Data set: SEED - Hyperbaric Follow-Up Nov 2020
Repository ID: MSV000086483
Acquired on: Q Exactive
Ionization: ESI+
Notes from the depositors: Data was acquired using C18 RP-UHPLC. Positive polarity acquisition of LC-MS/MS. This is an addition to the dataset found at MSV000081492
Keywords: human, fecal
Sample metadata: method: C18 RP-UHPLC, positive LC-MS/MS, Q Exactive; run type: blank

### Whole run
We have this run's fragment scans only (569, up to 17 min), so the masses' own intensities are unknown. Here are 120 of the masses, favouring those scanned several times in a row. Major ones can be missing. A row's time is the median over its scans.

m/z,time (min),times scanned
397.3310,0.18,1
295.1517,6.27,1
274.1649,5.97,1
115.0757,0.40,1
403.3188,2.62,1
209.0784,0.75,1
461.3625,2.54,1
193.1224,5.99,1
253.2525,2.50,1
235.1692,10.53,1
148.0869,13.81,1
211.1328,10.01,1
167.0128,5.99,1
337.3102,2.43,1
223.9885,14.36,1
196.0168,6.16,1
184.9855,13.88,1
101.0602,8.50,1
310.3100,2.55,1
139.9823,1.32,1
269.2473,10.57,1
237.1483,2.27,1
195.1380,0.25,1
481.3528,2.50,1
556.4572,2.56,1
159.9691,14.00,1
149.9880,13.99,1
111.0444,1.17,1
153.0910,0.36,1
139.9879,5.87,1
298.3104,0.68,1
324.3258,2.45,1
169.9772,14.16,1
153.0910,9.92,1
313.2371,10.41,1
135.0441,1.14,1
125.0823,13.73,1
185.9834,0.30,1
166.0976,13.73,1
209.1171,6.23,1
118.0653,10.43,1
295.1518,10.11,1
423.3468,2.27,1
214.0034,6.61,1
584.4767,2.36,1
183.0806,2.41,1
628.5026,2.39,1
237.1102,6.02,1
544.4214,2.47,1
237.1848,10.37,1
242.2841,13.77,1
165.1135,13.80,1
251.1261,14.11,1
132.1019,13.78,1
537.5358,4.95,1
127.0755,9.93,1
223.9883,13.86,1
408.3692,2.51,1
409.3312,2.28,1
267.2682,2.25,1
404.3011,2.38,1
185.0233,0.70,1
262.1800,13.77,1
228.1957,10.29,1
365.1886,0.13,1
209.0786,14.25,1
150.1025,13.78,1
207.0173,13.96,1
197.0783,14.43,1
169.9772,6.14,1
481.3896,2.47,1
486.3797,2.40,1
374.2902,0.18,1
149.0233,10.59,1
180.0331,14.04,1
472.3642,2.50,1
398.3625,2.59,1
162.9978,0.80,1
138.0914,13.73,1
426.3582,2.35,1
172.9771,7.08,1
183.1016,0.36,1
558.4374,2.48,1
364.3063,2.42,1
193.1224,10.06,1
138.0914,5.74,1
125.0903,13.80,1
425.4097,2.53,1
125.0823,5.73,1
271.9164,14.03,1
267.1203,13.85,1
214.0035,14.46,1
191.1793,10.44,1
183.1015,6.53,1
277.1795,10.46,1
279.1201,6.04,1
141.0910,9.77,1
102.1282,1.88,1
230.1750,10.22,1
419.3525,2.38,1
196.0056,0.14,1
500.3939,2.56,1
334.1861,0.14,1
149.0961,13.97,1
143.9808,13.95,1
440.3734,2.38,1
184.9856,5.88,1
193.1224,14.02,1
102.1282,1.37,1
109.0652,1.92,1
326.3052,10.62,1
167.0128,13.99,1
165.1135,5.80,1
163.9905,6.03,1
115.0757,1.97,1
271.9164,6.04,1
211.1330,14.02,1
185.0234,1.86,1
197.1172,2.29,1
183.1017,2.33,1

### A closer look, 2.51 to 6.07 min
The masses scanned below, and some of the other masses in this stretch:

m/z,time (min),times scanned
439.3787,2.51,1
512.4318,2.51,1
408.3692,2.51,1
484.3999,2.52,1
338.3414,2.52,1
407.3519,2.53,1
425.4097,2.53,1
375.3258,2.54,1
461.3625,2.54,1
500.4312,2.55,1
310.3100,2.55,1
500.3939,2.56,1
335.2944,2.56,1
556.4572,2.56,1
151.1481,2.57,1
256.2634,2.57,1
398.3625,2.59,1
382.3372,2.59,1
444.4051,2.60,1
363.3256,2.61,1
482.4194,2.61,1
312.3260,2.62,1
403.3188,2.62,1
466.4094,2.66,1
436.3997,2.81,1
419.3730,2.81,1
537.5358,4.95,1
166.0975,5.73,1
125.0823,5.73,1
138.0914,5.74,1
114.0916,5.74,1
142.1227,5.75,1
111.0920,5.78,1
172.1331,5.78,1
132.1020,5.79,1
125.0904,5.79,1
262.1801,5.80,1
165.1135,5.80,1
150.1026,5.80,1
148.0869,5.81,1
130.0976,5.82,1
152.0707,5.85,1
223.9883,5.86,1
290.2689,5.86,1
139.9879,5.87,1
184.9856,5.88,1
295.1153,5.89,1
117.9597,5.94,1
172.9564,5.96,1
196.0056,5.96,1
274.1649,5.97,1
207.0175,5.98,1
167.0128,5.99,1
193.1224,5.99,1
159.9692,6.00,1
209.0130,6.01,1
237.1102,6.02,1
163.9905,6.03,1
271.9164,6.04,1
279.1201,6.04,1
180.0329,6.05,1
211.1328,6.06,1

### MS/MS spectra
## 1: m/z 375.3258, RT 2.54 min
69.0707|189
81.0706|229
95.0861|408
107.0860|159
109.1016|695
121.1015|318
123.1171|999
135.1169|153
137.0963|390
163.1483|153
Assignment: Composition C25H43O2+; not identified further. (p = 0.97).
Fragment ions:
- 69.0707 C5H9+
- 81.0706 C6H9+
- 95.0861 C7H11+
- 107.0860 C8H11+
- 109.1016 C8H13+
- 121.1015 C9H13+
- 123.1171 C9H15+
- 135.1169 C10H15+
- 137.0963 C9H13O+
- 163.1483 C12H19+
Chance of each structure for C25H42O2 [M+H]+:
- C=C1CCC2C(C)(C)CCCC2(C)C1CCC(C)=CCCC(C)OC(C)=O: 0.12
- CCC1(C)CCC2C(C)(CC)C(C)CCC2(C)C1CC(C)C1=CCOC1=O: 0.04
- none of these: 0.84

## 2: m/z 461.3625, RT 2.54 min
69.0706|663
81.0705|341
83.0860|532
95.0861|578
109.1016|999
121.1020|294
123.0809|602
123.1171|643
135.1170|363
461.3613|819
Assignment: Best ion formula, uncertain: C29H49O4+. The call may need more than this one scan. (p = 0.70).
Fragment ions:
- 69.0706 C5H9+
- 81.0705 C6H9+
- 83.0860 C6H11+
- 95.0861 C7H11+
- 109.1016 C8H13+
- 121.1020 C9H13+
- 123.1171 C9H15+
- 135.1170 C10H15+
- 461.3613 precursor
Chance of each structure for C29H48O4 [M+H]+:
- CC(C)CCCCCCCCOC(=O)c1ccccc1C(=O)OCCCCCCCC(C)C: 0.05
- 1-O-decyl 2-O-undecyl benzene-1,2-dicarboxylate, CCCCCCCCCCCOC(=O)c1ccccc1C(=O)OCCCCCCCCCC: 0.04
- 1-O-decyl 2-O-(9-methyldecyl) benzene-1,2-dicarboxylate, CCCCCCCCCCOC(=O)c1ccccc1C(=O)OCCCCCCCCC(C)C: 0.04
- 2-O-(8-methylnonyl) 1-O-undecyl benzene-1,2-dicarboxylate, CCCCCCCCCCCOC(=O)c1ccccc1C(=O)OCCCCCCCC(C)C: 0.03
- none of these: 0.84

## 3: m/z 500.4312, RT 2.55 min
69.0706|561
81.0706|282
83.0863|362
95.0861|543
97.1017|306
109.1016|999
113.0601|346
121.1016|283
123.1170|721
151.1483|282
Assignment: Fragments with one fitting formula: 151.1483 C11H19+, 123.1170 C9H15+, 121.1016 C9H13+, 113.0601 C6H9O2+, 109.1016 C8H13+, 97.1017 C7H13+, 95.0861 C7H11+, 83.0863 C6H11+, 81.0706 C6H9+. No confident formula. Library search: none.

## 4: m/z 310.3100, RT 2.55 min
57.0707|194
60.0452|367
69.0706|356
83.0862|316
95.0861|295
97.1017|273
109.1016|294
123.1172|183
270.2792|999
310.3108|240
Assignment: C20H40NO+; most likely C20H39NO as [M+H]+. No structure assigned. (p = 0.74).
Fragment ions:
- 57.0707 C4H9+
- 60.0452 C2H6NO+
- 69.0706 C5H9+
- 83.0862 C6H11+
- 95.0861 C7H11+
- 97.1017 C7H13+
- 109.1016 C8H13+
- 123.1172 C9H15+
- 270.2792 C17H36NO+
- 310.3108 precursor

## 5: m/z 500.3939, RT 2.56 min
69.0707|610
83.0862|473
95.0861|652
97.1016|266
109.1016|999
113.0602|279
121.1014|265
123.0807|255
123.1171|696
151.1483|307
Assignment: Fragments with one fitting formula: 151.1483 C11H19+, 123.1171 C9H15+, 121.1014 C9H13+, 113.0602 C6H9O2+, 109.1016 C8H13+, 97.1016 C7H13+, 95.0861 C7H11+, 83.0862 C6H11+. Formula candidates: C28H54NO6+ 0.49. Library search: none.

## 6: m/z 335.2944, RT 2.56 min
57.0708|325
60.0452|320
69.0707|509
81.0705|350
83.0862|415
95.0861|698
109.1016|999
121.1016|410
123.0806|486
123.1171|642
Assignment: Fragments with one fitting formula: 123.1171 C9H15+, 121.1016 C9H13+, 109.1016 C8H13+, 95.0861 C7H11+, 83.0862 C6H11+, 81.0705 C6H9+. No confident formula. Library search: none.

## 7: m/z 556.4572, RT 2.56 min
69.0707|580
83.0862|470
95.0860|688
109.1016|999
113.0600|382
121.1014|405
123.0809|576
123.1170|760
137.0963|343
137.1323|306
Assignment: Composition C32H62NO6+; not identified further. (p = 0.95).
Fragment ions:
- 69.0707 C5H9+
- 83.0862 C6H11+
- 95.0860 C7H11+
- 109.1016 C8H13+
- 113.0600 C6H9O2+
- 121.1014 C9H13+
- 123.1170 C9H15+
- 137.0963 C9H13O+
- 137.1323 C10H17+

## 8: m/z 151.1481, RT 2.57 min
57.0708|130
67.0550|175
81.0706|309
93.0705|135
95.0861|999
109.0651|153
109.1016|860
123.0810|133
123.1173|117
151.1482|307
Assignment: Composition C11H19+; not identified further. (p = 1.00).
Fragment ions:
- 57.0708 C4H9+
- 67.0550 C5H7+
- 81.0706 C6H9+
- 93.0705 C7H9+
- 95.0861 C7H11+
- 109.1016 C8H13+
- 123.1173 C9H15+
- 151.1482 precursor

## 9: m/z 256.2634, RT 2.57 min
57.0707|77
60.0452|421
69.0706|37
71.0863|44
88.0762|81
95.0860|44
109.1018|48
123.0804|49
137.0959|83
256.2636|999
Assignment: Composition C16H34NO+; not identified further. (p = 1.00).
Fragment ions:
- 57.0707 C4H9+
- 60.0452 C2H6NO+
- 69.0706 C5H9+
- 71.0863 C5H11+
- 88.0762 C4H10NO+
- 95.0860 C7H11+
- 109.1018 C8H13+
- 256.2636 precursor

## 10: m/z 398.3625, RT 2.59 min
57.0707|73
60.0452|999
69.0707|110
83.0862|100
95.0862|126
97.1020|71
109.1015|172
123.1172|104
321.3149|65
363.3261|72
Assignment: Composition C24H48NO3+; not identified further. (p = 0.90).
Fragment ions:
- 57.0707 C4H9+
- 60.0452 C2H6NO+
- 69.0707 C5H9+
- 83.0862 C6H11+
- 95.0862 C7H11+
- 97.1020 C7H13+
- 109.1015 C8H13+
- 123.1172 C9H15+
- 363.3261 C24H43O2+

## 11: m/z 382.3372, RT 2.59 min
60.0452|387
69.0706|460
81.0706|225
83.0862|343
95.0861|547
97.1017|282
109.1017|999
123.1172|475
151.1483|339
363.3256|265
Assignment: Fragments with one fitting formula: 151.1483 C11H19+, 123.1172 C9H15+, 109.1017 C8H13+, 97.1017 C7H13+, 95.0861 C7H11+, 83.0862 C6H11+, 81.0706 C6H9+. No confident formula. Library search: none.

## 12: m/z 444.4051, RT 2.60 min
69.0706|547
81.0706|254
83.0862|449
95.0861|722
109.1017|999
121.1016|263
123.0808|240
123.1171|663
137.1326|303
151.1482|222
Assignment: C26H54NO4+; most likely C26H50O4 as [M+NH4]+. No structure assigned. (p = 0.79).
Fragment ions:
- 69.0706 C5H9+
- 81.0706 C6H9+
- 83.0862 C6H11+
- 95.0861 C7H11+
- 109.1017 C8H13+
- 121.1016 C9H13+
- 123.1171 C9H15+
- 137.1326 C10H17+
- 151.1482 C11H19+

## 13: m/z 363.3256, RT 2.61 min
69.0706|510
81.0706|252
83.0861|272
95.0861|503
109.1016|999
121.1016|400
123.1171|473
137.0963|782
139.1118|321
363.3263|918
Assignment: Fragments with one fitting formula: 139.1118 C9H15O+, 137.0963 C9H13O+, 123.1171 C9H15+, 121.1016 C9H13+, 109.1016 C8H13+, 95.0861 C7H11+, 83.0861 C6H11+. No confident formula. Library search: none.

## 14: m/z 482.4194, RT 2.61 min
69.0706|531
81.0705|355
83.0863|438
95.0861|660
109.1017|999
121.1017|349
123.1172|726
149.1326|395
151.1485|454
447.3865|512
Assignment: Fragments with one fitting formula: 151.1485 C11H19+, 149.1326 C11H17+, 123.1172 C9H15+, 121.1017 C9H13+, 109.1017 C8H13+, 95.0861 C7H11+, 81.0705 C6H9+. Formula candidates: C29H56NO4+ 0.34. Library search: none.

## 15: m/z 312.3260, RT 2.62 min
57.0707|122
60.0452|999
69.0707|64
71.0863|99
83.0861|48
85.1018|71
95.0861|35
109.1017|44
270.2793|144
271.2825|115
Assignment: Tentatively N-octadecylacetamide, CCCCCCCCCCCCCCCCCCNC(C)=O or a related isomer (C20H41NO, [M+H]+). (p = 0.65).
Fragment ions:
- 57.0707 C4H9+
- 60.0452 C2H6NO+
- 69.0707 C5H9+
- 71.0863 C5H11+
- 83.0861 C6H11+
- 85.1018 C6H13+
- 109.1017 C8H13+
- 270.2793 C17H36NO+

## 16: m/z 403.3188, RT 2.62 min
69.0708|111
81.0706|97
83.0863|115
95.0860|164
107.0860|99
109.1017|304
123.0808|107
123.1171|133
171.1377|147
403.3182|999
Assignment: Best ion formula, uncertain: C24H44NaO3+. Another ion of the same compound would help confirm this. (p = 0.86).
Fragment ions:
- 69.0708 C5H9+
- 81.0706 C6H9+
- 83.0863 C6H11+
- 95.0860 C7H11+
- 107.0860 C8H11+
- 109.1017 C8H13+
- 123.1171 C9H15+
- 171.1377 C10H19O2+
- 403.3182 precursor

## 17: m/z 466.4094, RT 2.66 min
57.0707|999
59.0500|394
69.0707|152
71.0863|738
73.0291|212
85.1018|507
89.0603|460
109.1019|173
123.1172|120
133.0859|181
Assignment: Tentatively CCCCCCCCCCCCCCCOCCOCCOCCOCCOCCO or a related isomer (C25H52O6, [M+NH4]+). (p = 0.50). Class: Organooxygen compounds.
Fragment ions:
- 57.0707 C4H9+
- 59.0500 C3H7O+
- 69.0707 C5H9+
- 71.0863 C5H11+
- 73.0291 C3H5O2+
- 85.1018 C6H13+
- 109.1019 C8H13+
- 123.1172 C9H15+
Chance of each structure for C25H52O6 [M+NH4]+:
- CCCCCCCCCCCCCCCOCCOCCOCCOCCOCCO: 0.12
- CCCCCCCCCCCCCOCC(C)OCC(C)OCCOCCOCCO: 0.05
- none of these: 0.83

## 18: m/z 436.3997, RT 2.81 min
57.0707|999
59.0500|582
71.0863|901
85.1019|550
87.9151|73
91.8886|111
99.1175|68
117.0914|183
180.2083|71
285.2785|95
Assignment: Tentatively CCCCCCCCCCCCOCC(C)OCC(C)OCC(C)OCC(C)O or a related isomer (C24H50O5, [M+NH4]+). (p = 0.55).
Fragment ions:
- 57.0707 C4H9+
- 59.0500 C3H7O+
- 71.0863 C5H11+
- 85.1019 C6H13+
- 99.1175 C7H15+
- 117.0914 C6H13O2+

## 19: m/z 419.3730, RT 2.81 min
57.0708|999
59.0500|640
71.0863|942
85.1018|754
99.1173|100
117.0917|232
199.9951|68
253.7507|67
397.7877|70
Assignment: Elutes with scan 18, and the two masses fit one molecule, C24H50O5, as [M+NH4]+ there and [M+H]+ here. Tentatively CCCCCCCCCCCCOCC(C)OCC(C)OCC(C)OCC(C)O or a related isomer (C24H50O5, [M+H]+). (p = 0.55).
Fragment ions:
- 57.0708 C4H9+
- 59.0500 C3H7O+
- 71.0863 C5H11+
- 85.1018 C6H13+
- 99.1173 C7H15+
- 117.0917 C6H13O2+

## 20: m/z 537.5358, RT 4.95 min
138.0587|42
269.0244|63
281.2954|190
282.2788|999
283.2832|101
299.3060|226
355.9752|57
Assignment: Composition C34H69N2O2+; not identified further.

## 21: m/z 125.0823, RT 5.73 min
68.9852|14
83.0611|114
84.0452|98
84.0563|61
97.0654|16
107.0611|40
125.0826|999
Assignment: Composition C5H9N4+; not identified further. (p = 1.00).
Fragment ions:
- 83.0611 C4H7N2+
- 84.0563 C3H6N3+
- 125.0826 precursor

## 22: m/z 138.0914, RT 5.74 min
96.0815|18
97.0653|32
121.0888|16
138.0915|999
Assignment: Composition C8H12NO+; not identified further. (p = 1.00).
Fragment ions:
- 96.0815 C6H10N+
- 97.0653 C6H9O+
- 121.0888 C8H11N+•
- 138.0915 precursor

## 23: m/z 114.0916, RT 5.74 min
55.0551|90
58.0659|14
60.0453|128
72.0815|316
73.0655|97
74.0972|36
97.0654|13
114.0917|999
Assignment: Composition C6H12NO+; not identified further. (p = 1.00).
Fragment ions:
- 55.0551 C4H7+
- 58.0659 C3H8N+
- 60.0453 C2H6NO+
- 72.0815 C4H10N+
- 73.0655 C4H9O+
- 97.0654 C6H9O+
- 114.0917 precursor

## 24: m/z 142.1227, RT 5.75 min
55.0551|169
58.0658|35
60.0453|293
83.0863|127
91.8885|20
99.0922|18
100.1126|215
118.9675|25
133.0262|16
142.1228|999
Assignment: Composition C8H16NO+; not identified further. (p = 0.99).
Fragment ions:
- 55.0551 C4H7+
- 58.0658 C3H8N+
- 60.0453 C2H6NO+
- 83.0863 C6H11+
- 100.1126 C6H14N+
- 142.1228 precursor

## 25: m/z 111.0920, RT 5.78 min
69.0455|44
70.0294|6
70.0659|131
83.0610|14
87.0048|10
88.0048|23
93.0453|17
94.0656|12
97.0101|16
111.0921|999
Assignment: Composition C6H11N2+; not identified further. (p = 1.00).
Fragment ions:
- 69.0455 C3H5N2+
- 70.0659 C4H8N+
- 83.0610 C4H7N2+
- 94.0656 C6H8N+
- 111.0921 precursor

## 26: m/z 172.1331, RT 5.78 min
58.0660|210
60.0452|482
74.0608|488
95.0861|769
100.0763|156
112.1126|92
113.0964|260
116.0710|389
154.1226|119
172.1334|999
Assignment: Composition C9H18NO2+; not identified further. (p = 1.00).
Fragment ions:
- 58.0660 C3H8N+
- 60.0452 C2H6NO+
- 74.0608 C3H8NO+
- 95.0861 C7H11+
- 100.0763 C5H10NO+
- 112.1126 C7H14N+
- 113.0964 C7H13O+
- 116.0710 C5H10NO2+
- 154.1226 C9H16NO+
- 172.1334 precursor

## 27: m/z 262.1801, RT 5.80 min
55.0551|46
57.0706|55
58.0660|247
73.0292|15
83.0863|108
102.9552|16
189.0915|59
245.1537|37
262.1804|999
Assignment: Composition C16H24NO2+; not identified further. (p = 1.00).
Fragment ions:
- 55.0551 C4H7+
- 57.0706 C4H9+
- 58.0660 C3H8N+
- 73.0292 C3H5O2+
- 83.0863 C6H11+
- 189.0915 C12H13O2+
- 245.1537 C16H21O2+
- 262.1804 precursor

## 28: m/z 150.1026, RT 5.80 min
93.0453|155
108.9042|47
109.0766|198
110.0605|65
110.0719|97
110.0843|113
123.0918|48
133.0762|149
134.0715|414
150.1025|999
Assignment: Composition C8H12N3+; not identified further. (p = 1.00).
Fragment ions:
- 93.0453 C5H5N2+
- 109.0766 C6H9N2+
- 110.0719 C5H8N3+
- 133.0762 C8H9N2+
- 134.0715 C7H8N3+
- 150.1025 precursor

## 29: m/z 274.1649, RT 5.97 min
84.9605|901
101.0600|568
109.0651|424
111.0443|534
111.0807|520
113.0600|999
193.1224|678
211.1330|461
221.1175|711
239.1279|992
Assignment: C13H24NO5+; most likely C13H20O5 as [M+NH4]+. No structure assigned. (p = 0.99).
Fragment ions:
- 101.0600 C5H9O2+
- 109.0651 C7H9O+
- 111.0443 C6H7O2+
- 111.0807 C7H11O+
- 113.0600 C6H9O2+
- 193.1224 C12H17O2+
- 211.1330 C12H19O3+
- 221.1175 C13H17O3+
- 239.1279 C13H19O4+

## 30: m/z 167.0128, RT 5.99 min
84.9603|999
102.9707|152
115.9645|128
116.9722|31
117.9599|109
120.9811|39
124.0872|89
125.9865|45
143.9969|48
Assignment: Likely inorganic or metal-containing ion. (p = 0.80)

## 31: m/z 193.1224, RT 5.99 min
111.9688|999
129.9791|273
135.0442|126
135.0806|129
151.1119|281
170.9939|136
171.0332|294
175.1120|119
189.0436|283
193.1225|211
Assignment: Composition C12H17O2+; not identified further. Much of the strong signal is not assigned to this ion.

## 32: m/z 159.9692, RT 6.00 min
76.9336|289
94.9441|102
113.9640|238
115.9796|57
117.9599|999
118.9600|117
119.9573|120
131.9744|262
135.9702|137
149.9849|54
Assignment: Likely inorganic or metal-containing ion. (p = 0.80)

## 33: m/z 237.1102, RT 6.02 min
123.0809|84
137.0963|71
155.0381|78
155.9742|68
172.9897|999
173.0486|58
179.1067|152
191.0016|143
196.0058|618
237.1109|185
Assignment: Best ion formula, uncertain: C11H18NaO4+. The call may need more than this one scan. Much of the strong signal is not assigned to this ion.

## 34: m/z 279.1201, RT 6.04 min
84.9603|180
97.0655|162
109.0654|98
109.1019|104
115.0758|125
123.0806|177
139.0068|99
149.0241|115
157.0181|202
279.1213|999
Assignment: Comes out with scan 29, and the two masses fit one molecule, C13H20O5, as [M+NH4]+ there and [M+Na]+ here. The ion is then C13H20NaO5+.
Fragment ions:
- 97.0655 C6H9O+
- 109.0654 C7H9O+
- 109.1019 C8H13+
- 115.0758 C6H11O2+
- 149.0241 C8H5O3+
- 279.1213 precursor

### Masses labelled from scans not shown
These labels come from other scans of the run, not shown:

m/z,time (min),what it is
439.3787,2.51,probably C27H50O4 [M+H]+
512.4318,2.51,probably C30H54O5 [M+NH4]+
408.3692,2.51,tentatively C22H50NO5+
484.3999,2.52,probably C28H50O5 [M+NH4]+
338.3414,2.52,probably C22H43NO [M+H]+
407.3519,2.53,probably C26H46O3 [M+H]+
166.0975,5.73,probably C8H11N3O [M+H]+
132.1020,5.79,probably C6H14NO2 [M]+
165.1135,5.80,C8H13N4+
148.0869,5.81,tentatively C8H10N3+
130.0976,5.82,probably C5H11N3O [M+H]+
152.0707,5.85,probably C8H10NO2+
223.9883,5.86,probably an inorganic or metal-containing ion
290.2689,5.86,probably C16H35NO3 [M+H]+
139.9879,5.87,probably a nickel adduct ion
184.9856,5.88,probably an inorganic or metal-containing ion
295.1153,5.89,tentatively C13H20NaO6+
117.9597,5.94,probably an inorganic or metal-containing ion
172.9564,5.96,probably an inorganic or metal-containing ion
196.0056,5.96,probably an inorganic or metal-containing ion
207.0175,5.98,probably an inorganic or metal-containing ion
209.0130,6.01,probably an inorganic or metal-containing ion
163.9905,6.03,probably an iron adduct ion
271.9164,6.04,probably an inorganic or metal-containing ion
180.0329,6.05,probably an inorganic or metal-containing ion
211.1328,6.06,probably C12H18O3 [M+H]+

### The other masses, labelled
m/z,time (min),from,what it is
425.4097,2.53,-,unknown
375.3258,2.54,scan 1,C25H43O2+
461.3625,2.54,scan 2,tentatively C29H49O4+
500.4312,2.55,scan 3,unknown
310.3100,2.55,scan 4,probably C20H39NO [M+H]+
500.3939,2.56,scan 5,unknown
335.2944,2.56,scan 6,unknown
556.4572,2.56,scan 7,C32H62NO6+
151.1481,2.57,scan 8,C11H19+
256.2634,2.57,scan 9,C16H34NO+
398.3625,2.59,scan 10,C24H48NO3+
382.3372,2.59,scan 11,unknown
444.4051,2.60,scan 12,probably C26H50O4 [M+NH4]+
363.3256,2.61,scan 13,unknown
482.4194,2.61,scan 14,unknown
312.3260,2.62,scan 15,"tentatively N-octadecylacetamide or an isomer, C20H41NO [M+H]+"
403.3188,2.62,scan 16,tentatively C24H44NaO3+
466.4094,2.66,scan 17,"tentatively CCCCCCCCCCCCCCCOCCOCCOCCOCCOCCO or an isomer, C25H52O6 [M+NH4]+, usually a lab contaminant"
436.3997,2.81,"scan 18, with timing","probably [M+NH4]+ of the molecule that gives 419.3730 (tentatively CCCCCCCCCCCCOCC(C)OCC(C)OCC(C)OCC(C)O or an isomer), usually a lab contaminant"
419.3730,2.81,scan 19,"tentatively CCCCCCCCCCCCOCC(C)OCC(C)OCC(C)OCC(C)O or an isomer, C24H50O5 [M+H]+, usually a lab contaminant"
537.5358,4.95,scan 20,probably C34H69N2O2+
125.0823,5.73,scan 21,C5H9N4+
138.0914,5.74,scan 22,C8H12NO+
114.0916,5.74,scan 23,C6H12NO+
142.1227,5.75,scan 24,C8H16NO+
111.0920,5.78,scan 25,C6H11N2+
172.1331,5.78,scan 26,C9H18NO2+
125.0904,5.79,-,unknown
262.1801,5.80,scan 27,C16H24NO2+
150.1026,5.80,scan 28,C8H12N3+
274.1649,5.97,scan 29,probably C13H20O5 [M+NH4]+
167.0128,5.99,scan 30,probably an inorganic or metal-containing ion
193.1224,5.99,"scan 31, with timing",probably [M+H-H2O]+ of the molecule that gives 211.1328 (C12H18O3)
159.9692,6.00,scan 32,probably an inorganic or metal-containing ion
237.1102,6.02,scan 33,tentatively C11H18NaO4+ (the spectrum may be mixed)
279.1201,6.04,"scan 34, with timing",probably [M+Na]+ of the molecule that gives 274.1649 (C13H20O5)

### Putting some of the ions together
- At 2.81 min, 2 masses probably come from one molecule, tentatively CCCCCCCCCCCCOCC(C)OCC(C)OCC(C)OCC(C)O or an isomer (C24H50O5), usually a lab contaminant: 419.3730 [M+H]+ and 436.3997 [M+NH4]+.
- At 5.97 min, 2 masses probably come from one molecule, C13H20O5: 274.1649 [M+NH4]+ and 279.1201 [M+Na]+.
- At 6.06 min, 2 masses probably come from one molecule, C12H18O3: 211.1328 [M+H]+ and 193.1224 [M+H-H2O]+.